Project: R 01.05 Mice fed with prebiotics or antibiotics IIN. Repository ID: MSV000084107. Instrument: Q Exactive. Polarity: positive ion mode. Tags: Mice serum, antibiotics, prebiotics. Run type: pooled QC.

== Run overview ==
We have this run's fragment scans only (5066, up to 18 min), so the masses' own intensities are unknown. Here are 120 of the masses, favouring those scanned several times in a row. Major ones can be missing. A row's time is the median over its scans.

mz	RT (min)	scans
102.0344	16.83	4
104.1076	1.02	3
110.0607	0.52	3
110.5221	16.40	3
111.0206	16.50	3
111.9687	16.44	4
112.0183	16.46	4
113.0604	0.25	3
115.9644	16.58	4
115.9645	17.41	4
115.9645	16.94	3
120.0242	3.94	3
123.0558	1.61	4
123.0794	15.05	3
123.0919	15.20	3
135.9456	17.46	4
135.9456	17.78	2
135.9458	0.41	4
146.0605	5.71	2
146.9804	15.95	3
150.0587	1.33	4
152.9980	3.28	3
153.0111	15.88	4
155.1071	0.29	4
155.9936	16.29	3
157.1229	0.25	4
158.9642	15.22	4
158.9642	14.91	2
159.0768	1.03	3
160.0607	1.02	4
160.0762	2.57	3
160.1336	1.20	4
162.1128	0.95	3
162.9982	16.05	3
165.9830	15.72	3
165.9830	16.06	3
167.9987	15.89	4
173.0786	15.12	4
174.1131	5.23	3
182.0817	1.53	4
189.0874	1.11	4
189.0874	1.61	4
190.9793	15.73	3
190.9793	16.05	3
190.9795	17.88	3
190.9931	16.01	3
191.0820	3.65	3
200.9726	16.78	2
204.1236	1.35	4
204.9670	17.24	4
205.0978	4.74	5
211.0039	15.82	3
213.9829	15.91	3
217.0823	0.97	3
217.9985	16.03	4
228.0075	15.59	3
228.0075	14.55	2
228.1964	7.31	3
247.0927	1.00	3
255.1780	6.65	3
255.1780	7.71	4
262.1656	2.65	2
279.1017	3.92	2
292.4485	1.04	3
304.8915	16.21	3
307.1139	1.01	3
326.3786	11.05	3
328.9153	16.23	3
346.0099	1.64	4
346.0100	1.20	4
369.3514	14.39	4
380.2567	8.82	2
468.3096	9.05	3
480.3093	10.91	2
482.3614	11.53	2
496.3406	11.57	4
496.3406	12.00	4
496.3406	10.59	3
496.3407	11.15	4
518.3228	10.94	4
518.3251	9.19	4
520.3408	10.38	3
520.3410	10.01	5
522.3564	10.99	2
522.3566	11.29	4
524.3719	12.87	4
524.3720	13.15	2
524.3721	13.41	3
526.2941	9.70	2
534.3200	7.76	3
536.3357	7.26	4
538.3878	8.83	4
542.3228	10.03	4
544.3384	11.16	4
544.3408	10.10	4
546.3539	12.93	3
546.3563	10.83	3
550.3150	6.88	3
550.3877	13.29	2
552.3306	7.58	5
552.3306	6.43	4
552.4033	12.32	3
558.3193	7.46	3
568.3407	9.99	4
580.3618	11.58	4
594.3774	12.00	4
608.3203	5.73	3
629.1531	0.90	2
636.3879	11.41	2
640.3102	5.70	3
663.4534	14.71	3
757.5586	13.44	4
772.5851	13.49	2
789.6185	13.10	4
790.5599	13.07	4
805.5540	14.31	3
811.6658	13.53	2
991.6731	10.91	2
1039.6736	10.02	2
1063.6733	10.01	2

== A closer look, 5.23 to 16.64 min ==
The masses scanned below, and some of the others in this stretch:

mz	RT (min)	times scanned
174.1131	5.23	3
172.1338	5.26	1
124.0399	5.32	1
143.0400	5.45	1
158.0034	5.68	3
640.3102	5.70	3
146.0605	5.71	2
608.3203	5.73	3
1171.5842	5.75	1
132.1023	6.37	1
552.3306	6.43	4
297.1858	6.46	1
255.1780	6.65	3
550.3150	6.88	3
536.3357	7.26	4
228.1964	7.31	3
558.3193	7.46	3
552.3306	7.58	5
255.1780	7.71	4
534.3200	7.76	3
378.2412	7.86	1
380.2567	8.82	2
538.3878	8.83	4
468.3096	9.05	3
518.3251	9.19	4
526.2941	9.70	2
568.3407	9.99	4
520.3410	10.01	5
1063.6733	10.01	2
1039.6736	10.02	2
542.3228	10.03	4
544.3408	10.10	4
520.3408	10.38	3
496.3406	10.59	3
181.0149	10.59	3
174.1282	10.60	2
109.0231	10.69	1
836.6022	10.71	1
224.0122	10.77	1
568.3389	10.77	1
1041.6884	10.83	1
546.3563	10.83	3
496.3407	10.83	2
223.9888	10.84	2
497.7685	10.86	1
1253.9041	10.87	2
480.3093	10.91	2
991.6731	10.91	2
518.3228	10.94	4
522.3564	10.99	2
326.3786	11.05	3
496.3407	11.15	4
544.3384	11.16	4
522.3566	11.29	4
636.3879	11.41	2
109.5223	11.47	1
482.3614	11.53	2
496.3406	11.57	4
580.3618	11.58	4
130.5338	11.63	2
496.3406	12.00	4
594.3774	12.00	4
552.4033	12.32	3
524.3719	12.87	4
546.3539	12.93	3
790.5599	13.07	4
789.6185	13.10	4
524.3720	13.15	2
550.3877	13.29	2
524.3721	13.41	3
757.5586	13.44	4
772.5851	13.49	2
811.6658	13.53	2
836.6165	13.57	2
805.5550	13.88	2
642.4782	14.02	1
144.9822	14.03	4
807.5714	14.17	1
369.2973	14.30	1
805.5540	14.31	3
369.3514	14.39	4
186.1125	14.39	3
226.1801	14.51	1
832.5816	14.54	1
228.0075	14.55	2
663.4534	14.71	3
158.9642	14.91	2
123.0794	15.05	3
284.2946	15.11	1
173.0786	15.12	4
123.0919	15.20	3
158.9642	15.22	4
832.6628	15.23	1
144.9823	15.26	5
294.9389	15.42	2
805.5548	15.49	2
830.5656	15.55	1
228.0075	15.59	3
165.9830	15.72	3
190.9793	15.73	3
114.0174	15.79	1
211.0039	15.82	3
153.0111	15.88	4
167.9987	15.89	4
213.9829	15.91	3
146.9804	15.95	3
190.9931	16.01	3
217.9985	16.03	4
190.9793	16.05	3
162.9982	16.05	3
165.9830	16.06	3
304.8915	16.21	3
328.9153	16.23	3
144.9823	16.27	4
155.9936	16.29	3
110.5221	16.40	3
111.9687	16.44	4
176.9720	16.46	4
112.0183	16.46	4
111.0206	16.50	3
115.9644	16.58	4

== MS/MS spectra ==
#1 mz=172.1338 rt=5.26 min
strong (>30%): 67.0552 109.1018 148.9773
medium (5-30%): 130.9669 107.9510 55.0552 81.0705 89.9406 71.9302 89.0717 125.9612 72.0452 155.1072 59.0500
Likely formula C9H14O2 ([M+NH4]+, ion C9H18NO2+).
Assigned peaks:
55.0552 = C4H7+
59.0500 = C3H7O+
67.0552 = C5H7+
81.0705 = C6H9+ (loss of C3H9NO2)
109.1018 = C8H13+ (loss of CH5NO2)
155.1072 = C9H15O2+ (loss of NH3)

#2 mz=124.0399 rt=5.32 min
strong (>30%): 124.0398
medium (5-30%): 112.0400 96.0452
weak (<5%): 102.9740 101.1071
Likely formula C6H5NO2 ([M+H]+, ion C6H6NO2+).
Assigned peaks:
96.0452 = C5H6NO+ (loss of CO)
124.0398 = C6H6NO2+ (precursor)
Possible structures for C6H5NO2 [M+H]+ (probability):
1-oxidoazepin-1-ium-4-one, O=c1ccc[n+]([O-])cc1, p=7%
Isonicotinic acid, O=C(O)c1ccncc1, p=5%
something else, p=88%

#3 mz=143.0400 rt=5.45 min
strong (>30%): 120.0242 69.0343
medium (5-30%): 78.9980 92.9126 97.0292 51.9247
By mass alone: 69.0343 C4H5O+.

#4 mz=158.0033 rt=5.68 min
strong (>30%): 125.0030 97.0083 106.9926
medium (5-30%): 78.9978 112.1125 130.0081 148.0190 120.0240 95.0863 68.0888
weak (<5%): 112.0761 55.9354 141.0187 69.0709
Precursor loses CO to 130.0081.

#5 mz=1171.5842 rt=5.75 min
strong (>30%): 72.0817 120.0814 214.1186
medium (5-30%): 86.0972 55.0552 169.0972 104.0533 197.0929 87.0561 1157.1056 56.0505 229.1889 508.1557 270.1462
By mass alone: 120.0814 C8H10N+, 87.0561 C3H7N2O+, 86.0972 C5H12N+, 72.0817 C4H10N+, 56.0505 C3H6N+, 55.0552 C4H7+. Often a marker: 120.0814 (phenylalanine immonium), 86.0972 (leucine or isoleucine immonium); isomers are possible.

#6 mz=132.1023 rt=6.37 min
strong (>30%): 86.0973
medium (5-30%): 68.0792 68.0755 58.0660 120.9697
Likely formula C6H13NO2 ([M+H]+, ion C6H14NO2+). Class: Carboxylic acids and derivatives.
Assigned peaks:
58.0660 = C3H8N+ (loss of C3H6O2)
86.0973 = C5H12N+ (loss of CH2O2)
Possible structures for C6H13NO2 [M+H]+ (probability):
tert-leucine, CC(C)(C)C(N)C(=O)O, p=12%
Isoleucine, CCC(C)C(N)C(=O)O, p=5%
Leucine, CC(C)CC(N)C(=O)O, p=3%
something else, p=80%

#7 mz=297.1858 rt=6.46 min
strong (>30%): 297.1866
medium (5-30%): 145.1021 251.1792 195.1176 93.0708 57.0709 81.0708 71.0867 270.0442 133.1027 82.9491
Best ion formula, uncertain: C20H25O2+.
Assigned peaks:
57.0709 = C4H9+
71.0867 = C5H11+
81.0708 = C6H9+
93.0708 = C7H9+
133.1027 = C10H13+
145.1021 = C11H13+
195.1176 = C15H15+
297.1866 = C20H25O2+ (precursor)

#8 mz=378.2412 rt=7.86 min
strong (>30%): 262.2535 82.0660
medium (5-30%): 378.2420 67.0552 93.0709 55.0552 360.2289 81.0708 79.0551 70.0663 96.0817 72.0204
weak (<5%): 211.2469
The ion is C18H37NO5P+. Some main peaks are unassigned, so the spectrum may be mixed.

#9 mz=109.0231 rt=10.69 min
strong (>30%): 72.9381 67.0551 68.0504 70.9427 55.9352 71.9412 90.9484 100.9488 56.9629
Reads as inorganic or metal-containing ion. This scan alone may not settle the call.

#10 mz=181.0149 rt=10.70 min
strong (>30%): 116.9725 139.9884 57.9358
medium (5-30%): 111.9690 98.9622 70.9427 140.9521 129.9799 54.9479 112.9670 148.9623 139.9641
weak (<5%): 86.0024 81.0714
Reads as inorganic or metal-containing ion.

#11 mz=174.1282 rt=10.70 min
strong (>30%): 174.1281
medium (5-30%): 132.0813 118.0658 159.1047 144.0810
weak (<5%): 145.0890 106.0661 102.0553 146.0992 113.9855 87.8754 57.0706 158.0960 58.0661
Likely 2,2,4-Trimethyl-1,2-dihydroquinoline, CC1=CC(C)(C)Nc2ccccc21 (C12H15N, [M+H]+). Class: Quinolines and derivatives.
Assigned peaks:
57.0706 = C4H9+
58.0661 = C3H8N+
106.0661 = C7H8N+ (loss of C5H8)
118.0658 = C8H8N+ (loss of C4H8)
132.0813 = C9H10N+ (loss of C3H6)
144.0810 = C10H10N+ (loss of C2H6)
145.0890 = C10H11N+•
159.1047 = C11H13N+•
174.1281 = C12H16N+ (precursor)
Possible structures for C12H15N [M+H]+ (probability):
2,2,4-Trimethyl-1,2-dihydroquinoline, CC1=CC(C)(C)Nc2ccccc21, p=86%
something else, p=14%

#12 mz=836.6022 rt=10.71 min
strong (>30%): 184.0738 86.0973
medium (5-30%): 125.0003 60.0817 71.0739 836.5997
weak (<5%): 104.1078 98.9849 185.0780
By mass alone: 86.0973 C5H12N+, 60.0817 C3H10N+.

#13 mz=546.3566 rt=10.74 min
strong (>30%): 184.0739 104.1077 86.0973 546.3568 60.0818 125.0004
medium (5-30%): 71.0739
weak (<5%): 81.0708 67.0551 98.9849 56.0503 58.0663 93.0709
Lipid: LPC 20:3 (C28H52NO7P, [M+H]+). Double-bond position and branching are not determined.
Assigned peaks:
60.0818 = C3H10N+
86.0973 = C5H12N+
104.1077 = C5H14NO+
125.0004 = C2H6O4P+
184.0739 = C5H15NO4P+
546.3568 = C28H53NO7P+ (precursor)

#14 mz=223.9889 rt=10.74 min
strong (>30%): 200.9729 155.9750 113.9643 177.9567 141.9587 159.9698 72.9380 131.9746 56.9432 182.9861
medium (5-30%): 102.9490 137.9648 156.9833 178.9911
Reads as inorganic or metal-containing ion.

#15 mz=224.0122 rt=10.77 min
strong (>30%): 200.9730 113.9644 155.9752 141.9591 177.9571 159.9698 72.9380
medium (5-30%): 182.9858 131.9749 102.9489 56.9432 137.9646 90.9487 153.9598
Reads as inorganic or metal-containing ion.

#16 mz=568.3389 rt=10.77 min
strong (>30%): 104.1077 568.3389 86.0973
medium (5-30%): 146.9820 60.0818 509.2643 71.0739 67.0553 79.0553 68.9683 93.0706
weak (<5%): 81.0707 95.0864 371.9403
Appears at about the same time as scan 13, and together they fit one molecule, C28H52NO7P, as [M+H]+ there and [M+Na]+ here. Tentatively the lipid LPC 20:3 (C28H52NO7P, [M+Na]+).
Assigned peaks:
60.0818 = C3H10N+
67.0553 = C5H7+
79.0553 = C6H7+
81.0707 = C6H9+
86.0973 = C5H12N+
93.0706 = C7H9+
95.0864 = C7H11+
104.1077 = C5H14NO+
146.9820 = C2H5NaO4P+
568.3389 = C28H52NNaO7P+ (precursor)

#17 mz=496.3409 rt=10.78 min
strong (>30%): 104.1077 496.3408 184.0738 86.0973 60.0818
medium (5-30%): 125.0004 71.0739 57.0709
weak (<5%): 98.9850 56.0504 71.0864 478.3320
[M+H]+ of LPC 16:0, C24H50NO7P (rule-based lipid annotation).
Assigned peaks:
57.0709 = C4H9+
60.0818 = C3H10N+
86.0973 = C5H12N+
104.1077 = C5H14NO+
125.0004 = C2H6O4P+
184.0738 = C5H15NO4P+
496.3408 = C24H51NO7P+ (precursor)

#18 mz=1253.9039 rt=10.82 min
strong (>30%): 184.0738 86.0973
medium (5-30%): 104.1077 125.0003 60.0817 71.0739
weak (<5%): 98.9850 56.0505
By mass alone: 104.1077 C5H14NO+, 86.0973 C5H12N+, 60.0817 C3H10N+. Often a marker: 104.1077 (choline); isomers are possible.

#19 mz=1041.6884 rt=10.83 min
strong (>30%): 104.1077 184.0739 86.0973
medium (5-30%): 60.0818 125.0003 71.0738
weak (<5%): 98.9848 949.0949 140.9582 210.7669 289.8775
By mass alone: 104.1077 C5H14NO+, 86.0973 C5H12N+, 60.0818 C3H10N+. Often a marker: 104.1077 (choline); isomers are possible.

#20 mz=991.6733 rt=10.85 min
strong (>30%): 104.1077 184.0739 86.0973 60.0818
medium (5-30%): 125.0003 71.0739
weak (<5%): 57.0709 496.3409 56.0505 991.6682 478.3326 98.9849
Elutes with scan 17, and together they fit one molecule, C24H50NO7P, as [M+H]+ there and [2M+H]+ here. So this ion is probably C48H101N2O14P2+.
Assigned peaks:
60.0818 = C3H10N+
86.0973 = C5H12N+
104.1077 = C5H14NO+
125.0003 = C2H6O4P+
184.0739 = C5H15NO4P+
991.6682 = C48H101N2O14P2+ (precursor)

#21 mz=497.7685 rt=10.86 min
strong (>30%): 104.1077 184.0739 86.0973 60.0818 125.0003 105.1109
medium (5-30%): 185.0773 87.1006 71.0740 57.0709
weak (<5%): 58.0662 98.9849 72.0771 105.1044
By mass alone: 104.1077 C5H14NO+, 86.0973 C5H12N+, 60.0818 C3H10N+, 57.0709 C4H9+. Often a marker: 104.1077 (choline); isomers are possible.

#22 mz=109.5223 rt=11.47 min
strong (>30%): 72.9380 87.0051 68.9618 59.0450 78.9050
Reads as inorganic or metal-containing ion.

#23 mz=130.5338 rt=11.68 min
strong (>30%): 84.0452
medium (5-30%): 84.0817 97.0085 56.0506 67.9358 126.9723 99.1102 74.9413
Unassigned.

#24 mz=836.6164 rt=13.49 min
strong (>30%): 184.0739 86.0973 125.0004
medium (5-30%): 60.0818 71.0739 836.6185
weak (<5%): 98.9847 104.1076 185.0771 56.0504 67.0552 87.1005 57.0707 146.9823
Best ion formula, uncertain: C46H88NNaO8P+. This ion alone may not settle the call.
Assigned peaks:
60.0818 = C3H10N+
86.0973 = C5H12N+
104.1076 = C5H14NO+
836.6185 = C46H88NNaO8P+ (precursor)

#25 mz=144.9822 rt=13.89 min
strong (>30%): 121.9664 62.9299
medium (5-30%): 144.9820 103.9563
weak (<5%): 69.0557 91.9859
Reads as inorganic or metal-containing ion.

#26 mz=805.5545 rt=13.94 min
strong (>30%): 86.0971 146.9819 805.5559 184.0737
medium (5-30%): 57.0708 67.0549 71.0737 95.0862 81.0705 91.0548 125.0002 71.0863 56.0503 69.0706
By mass alone: 95.0862 C7H11+, 91.0548 C7H7+, 86.0971 C5H12N+, 81.0705 C6H9+, 71.0863 C5H11+, 69.0706 C5H9+, 67.0549 C5H7+, 57.0708 C4H9+, 56.0503 C3H6N+. Often a marker: 91.0548 (benzyl or tropylium); isomers are possible.

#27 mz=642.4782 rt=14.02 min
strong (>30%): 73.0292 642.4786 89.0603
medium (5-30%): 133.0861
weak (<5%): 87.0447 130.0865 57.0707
By mass alone: 89.0603 C4H9O2+, 73.0292 C3H5O2+. Often a marker: 89.0603 (polyethylene glycol unit); isomers are possible.

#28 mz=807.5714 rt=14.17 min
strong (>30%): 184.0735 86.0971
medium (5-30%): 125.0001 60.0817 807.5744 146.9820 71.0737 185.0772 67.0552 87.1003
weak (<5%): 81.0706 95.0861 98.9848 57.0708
Likely the lipid PC 38:6 (C46H80NO8P, [M+H]+). What was isolated is the M+1 isotope of that ion.

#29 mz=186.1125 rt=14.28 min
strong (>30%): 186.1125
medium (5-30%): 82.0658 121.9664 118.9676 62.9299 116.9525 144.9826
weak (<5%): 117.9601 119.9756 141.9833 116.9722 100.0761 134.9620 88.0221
Reads as inorganic or metal-containing ion. This scan alone may not settle the call.

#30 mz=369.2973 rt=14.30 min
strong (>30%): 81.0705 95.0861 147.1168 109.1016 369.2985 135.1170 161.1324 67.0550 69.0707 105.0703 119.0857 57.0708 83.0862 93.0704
Best ion formula, uncertain: C20H42NaO4+. This ion alone may not settle the call.
Assigned peaks:
57.0708 = C4H9+
67.0550 = C5H7+
69.0707 = C5H9+
81.0705 = C6H9+
83.0862 = C6H11+
93.0704 = C7H9+
95.0861 = C7H11+
105.0703 = C8H9+
109.1016 = C8H13+
119.0857 = C9H11+
135.1170 = C10H15+
147.1168 = C11H15+
369.2985 = C20H42NaO4+ (precursor)

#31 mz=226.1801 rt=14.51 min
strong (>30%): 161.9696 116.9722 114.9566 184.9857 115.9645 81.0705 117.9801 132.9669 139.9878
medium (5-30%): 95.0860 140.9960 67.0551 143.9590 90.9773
Best ion formula, uncertain: C13H24NO2+. This spectrum alone may not be enough to confirm it. Some main peaks are unassigned, so the spectrum may be mixed.

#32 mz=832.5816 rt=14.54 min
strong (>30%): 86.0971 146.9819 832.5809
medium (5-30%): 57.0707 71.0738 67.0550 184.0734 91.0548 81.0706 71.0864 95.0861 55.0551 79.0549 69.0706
Likely formula C46H84NO8P ([M+Na]+, ion C46H84NNaO8P+). Class: Glycerophospholipids.
Assigned peaks:
55.0551 = C4H7+
57.0707 = C4H9+
67.0550 = C5H7+
69.0706 = C5H9+
71.0864 = C5H11+
79.0549 = C6H7+
81.0706 = C6H9+
86.0971 = C5H12N+
91.0548 = C7H7+
95.0861 = C7H11+
146.9819 = C2H5NaO4P+
832.5809 = C46H84NNaO8P+ (precursor)

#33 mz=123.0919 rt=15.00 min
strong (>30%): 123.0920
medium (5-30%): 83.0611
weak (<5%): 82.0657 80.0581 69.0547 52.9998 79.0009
By mass alone: 83.0611 C4H7N2+, 82.0657 C5H8N+.

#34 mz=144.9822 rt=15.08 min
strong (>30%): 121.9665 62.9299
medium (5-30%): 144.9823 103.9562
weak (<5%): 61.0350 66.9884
Reads as inorganic or metal-containing ion.

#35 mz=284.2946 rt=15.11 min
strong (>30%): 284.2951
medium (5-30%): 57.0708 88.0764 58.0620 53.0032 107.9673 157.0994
Likely formula C18H37NO ([M+H]+, ion C18H38NO+).
Assigned peaks:
57.0708 = C4H9+
88.0764 = C4H10NO+
284.2951 = C18H38NO+ (precursor)

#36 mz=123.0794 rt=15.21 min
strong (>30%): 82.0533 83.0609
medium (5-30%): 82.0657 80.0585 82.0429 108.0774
By mass alone: 83.0609 C4H7N2+, 82.0657 C5H8N+.

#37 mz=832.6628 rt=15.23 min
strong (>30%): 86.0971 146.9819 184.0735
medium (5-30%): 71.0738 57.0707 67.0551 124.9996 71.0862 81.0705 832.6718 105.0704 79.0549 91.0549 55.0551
By mass alone: 105.0704 C8H9+, 91.0549 C7H7+, 86.0971 C5H12N+, 81.0705 C6H9+, 79.0549 C6H7+, 71.0862 C5H11+, 67.0551 C5H7+, 57.0707 C4H9+, 55.0551 C4H7+.

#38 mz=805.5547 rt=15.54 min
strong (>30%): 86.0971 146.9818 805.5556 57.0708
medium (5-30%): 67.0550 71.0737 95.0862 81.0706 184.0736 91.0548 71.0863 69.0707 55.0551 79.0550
Likely the lipid PC 36:4 (C44H80NO8P, [M+Na]+). What was isolated is the M+1 isotope of that ion.

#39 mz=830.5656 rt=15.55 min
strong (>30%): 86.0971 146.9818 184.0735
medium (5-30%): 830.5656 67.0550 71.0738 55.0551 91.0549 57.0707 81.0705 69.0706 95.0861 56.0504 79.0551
Likely the lipid PC 38:5 (C46H82NO8P, [M+Na]+).
Assigned peaks:
55.0551 = C4H7+
56.0504 = C3H6N+
57.0707 = C4H9+
67.0550 = C5H7+
69.0706 = C5H9+
79.0551 = C6H7+
81.0705 = C6H9+
86.0971 = C5H12N+
91.0549 = C7H7+
95.0861 = C7H11+
146.9818 = C2H5NaO4P+
830.5656 = C46H82NNaO8P+ (precursor)

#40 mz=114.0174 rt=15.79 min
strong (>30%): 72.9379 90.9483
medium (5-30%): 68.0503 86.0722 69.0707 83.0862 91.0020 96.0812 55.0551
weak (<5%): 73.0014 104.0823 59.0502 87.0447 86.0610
Reads as inorganic or metal-containing ion.

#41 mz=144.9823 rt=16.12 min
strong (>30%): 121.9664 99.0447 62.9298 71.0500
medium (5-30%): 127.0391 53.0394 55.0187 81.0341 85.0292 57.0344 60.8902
Reads as inorganic or metal-containing ion. This scan alone may not settle the call.

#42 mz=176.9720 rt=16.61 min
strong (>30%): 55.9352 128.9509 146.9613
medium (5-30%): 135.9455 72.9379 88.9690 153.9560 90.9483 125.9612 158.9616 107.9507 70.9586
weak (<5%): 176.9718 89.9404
Reads as inorganic or metal-containing ion.

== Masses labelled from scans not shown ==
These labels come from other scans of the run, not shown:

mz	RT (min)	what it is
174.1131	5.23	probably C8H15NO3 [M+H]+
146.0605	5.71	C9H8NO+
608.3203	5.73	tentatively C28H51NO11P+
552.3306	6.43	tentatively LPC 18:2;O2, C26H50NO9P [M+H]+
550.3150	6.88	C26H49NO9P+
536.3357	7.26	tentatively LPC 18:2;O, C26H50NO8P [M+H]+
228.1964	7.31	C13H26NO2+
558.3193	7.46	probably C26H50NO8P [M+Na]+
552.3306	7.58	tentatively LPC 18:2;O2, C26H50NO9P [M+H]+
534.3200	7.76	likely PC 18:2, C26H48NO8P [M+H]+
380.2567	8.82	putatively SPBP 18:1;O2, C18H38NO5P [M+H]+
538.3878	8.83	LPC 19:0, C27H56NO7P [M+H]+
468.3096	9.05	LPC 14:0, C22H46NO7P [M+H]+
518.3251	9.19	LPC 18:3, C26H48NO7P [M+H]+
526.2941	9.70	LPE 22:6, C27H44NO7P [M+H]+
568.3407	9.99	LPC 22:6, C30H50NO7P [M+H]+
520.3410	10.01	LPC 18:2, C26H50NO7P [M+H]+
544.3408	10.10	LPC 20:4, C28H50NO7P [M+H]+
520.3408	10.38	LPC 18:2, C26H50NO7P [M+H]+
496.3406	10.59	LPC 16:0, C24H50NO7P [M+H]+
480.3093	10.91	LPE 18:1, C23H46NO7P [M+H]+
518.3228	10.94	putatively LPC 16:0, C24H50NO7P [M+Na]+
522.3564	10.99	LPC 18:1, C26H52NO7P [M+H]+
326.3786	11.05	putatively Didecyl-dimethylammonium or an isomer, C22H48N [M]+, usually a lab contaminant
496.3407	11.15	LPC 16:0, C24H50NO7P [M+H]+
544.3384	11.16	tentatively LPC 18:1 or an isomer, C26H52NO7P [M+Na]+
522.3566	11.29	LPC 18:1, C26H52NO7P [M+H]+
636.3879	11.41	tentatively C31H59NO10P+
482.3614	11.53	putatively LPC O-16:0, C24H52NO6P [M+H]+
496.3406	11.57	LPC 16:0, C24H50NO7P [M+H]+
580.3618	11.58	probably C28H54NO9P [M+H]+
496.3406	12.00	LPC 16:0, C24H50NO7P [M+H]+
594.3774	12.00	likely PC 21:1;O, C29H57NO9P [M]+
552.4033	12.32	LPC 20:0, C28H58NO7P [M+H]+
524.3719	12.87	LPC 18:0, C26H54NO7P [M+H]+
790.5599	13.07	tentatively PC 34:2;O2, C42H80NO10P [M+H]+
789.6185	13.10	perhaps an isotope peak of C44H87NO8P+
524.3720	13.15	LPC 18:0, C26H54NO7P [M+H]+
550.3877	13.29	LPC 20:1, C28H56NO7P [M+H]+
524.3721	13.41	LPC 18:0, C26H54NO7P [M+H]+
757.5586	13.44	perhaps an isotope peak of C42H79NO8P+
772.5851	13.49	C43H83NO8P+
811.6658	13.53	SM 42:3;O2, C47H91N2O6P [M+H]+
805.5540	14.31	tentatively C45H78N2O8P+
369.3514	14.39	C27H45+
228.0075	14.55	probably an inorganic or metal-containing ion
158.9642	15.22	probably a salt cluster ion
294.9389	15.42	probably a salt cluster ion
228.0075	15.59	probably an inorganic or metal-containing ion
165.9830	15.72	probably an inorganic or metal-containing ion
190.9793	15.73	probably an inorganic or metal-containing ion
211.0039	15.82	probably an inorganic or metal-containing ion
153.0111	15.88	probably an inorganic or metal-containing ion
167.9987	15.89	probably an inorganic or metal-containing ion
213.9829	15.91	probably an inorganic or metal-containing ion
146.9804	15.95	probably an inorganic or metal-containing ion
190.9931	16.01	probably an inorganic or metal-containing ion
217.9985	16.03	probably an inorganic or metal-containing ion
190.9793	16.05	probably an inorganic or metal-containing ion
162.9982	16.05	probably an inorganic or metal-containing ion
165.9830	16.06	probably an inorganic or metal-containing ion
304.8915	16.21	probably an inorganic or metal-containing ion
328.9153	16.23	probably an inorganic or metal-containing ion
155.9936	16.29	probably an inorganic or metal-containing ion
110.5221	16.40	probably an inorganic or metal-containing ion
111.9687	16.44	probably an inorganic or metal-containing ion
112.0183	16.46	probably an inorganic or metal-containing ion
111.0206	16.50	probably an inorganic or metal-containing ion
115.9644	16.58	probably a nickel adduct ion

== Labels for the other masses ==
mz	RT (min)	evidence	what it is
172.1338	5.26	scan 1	probably C9H14O2 [M+NH4]+
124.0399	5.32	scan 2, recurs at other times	probably C6H5NO2 [M+H]+ (perhaps background, or a peak's tail)
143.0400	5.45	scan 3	unknown
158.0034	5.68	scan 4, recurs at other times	unknown (perhaps background, or a peak's tail)
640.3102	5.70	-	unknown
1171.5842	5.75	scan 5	unknown
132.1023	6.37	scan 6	probably C6H13NO2 [M+H]+
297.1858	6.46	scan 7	tentatively C20H25O2+
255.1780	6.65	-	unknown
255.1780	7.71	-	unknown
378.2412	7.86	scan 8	probably C18H37NO5P+ (the spectrum may be mixed)
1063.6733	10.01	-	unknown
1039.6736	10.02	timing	probably [2M+H]+ of the molecule that gives 520.3410 (LPC 18:2)
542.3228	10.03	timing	probably [M+Na]+ of the molecule that gives 520.3410 (LPC 18:2)
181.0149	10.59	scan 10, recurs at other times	probably an inorganic or metal-containing ion (perhaps background, or a peak's tail)
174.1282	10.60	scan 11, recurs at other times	likely 2,2,4-Trimethyl-1,2-dihydroquinoline, C12H15N [M+H]+, usually a lab contaminant (perhaps background, or a peak's tail)
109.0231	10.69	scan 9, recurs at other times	probably an inorganic or metal-containing ion (perhaps background, or a peak's tail)
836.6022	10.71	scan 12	unknown
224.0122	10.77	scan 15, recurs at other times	probably an inorganic or metal-containing ion (perhaps background, or a peak's tail)
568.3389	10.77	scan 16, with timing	probably [M+Na]+ of the molecule that gives 546.3563 (LPC 20:3)
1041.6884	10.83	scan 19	unknown
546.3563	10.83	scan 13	LPC 20:3, C28H52NO7P [M+H]+
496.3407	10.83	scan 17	LPC 16:0, C24H50NO7P [M+H]+
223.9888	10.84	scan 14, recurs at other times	probably an inorganic or metal-containing ion (perhaps background, or a peak's tail)
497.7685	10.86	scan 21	unknown
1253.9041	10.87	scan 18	unknown
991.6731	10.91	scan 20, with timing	probably [2M+H]+ of the molecule that gives 496.3407 (LPC 16:0)
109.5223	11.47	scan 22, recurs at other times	probably an inorganic or metal-containing ion (perhaps background, or a peak's tail)
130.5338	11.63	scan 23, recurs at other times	unknown (perhaps background, or a peak's tail)
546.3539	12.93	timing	probably [M+Na]+ of the molecule that gives 524.3719 (LPC 18:0)
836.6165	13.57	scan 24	tentatively C46H88NNaO8P+
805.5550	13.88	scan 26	unknown
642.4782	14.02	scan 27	unknown
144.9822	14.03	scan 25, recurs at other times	probably an inorganic or metal-containing ion (perhaps background, or a peak's tail)
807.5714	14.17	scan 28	perhaps an isotope peak of C46H81NO8P+
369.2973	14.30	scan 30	tentatively C20H42NaO4+
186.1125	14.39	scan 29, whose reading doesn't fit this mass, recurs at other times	unknown (perhaps background, or a peak's tail)
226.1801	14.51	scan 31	tentatively C13H24NO2+ (the spectrum may be mixed)
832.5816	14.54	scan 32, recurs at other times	probably C46H84NO8P [M+Na]+ (perhaps background, or a peak's tail)
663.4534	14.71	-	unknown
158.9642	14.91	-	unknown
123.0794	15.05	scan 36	unknown
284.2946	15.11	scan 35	probably C18H37NO [M+H]+
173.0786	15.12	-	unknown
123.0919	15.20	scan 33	unknown
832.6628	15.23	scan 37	unknown
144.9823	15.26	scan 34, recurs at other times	probably an inorganic or metal-containing ion (perhaps background, or a peak's tail)
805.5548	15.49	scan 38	perhaps an isotope peak of C44H80NNaO8P+
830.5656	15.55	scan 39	likely PC 38:5, C46H82NO8P [M+Na]+
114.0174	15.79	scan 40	probably an inorganic or metal-containing ion
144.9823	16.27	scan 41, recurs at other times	probably an inorganic or metal-containing ion (perhaps background, or a peak's tail)
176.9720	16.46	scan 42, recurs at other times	probably an inorganic or metal-containing ion (perhaps background, or a peak's tail)

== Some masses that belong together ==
- At 10.01 min, 3 masses probably come from one molecule, LPC 18:2 (C26H50NO7P): 520.3410 [M+H]+, 542.3228 [M+Na]+ and 1039.6736 [2M+H]+.
- At 10.83 min, 2 masses probably come from one molecule, LPC 20:3 (C28H52NO7P): 546.3563 [M+H]+ and 568.3389 [M+Na]+.
- At 10.83 min, 2 masses probably come from one molecule, LPC 16:0 (C24H50NO7P): 496.3407 [M+H]+ and 991.6731 [2M+H]+.
- At 12.87 min, 2 masses probably come from one molecule, LPC 18:0 (C26H54NO7P): 524.3719 [M+H]+ and 546.3539 [M+Na]+.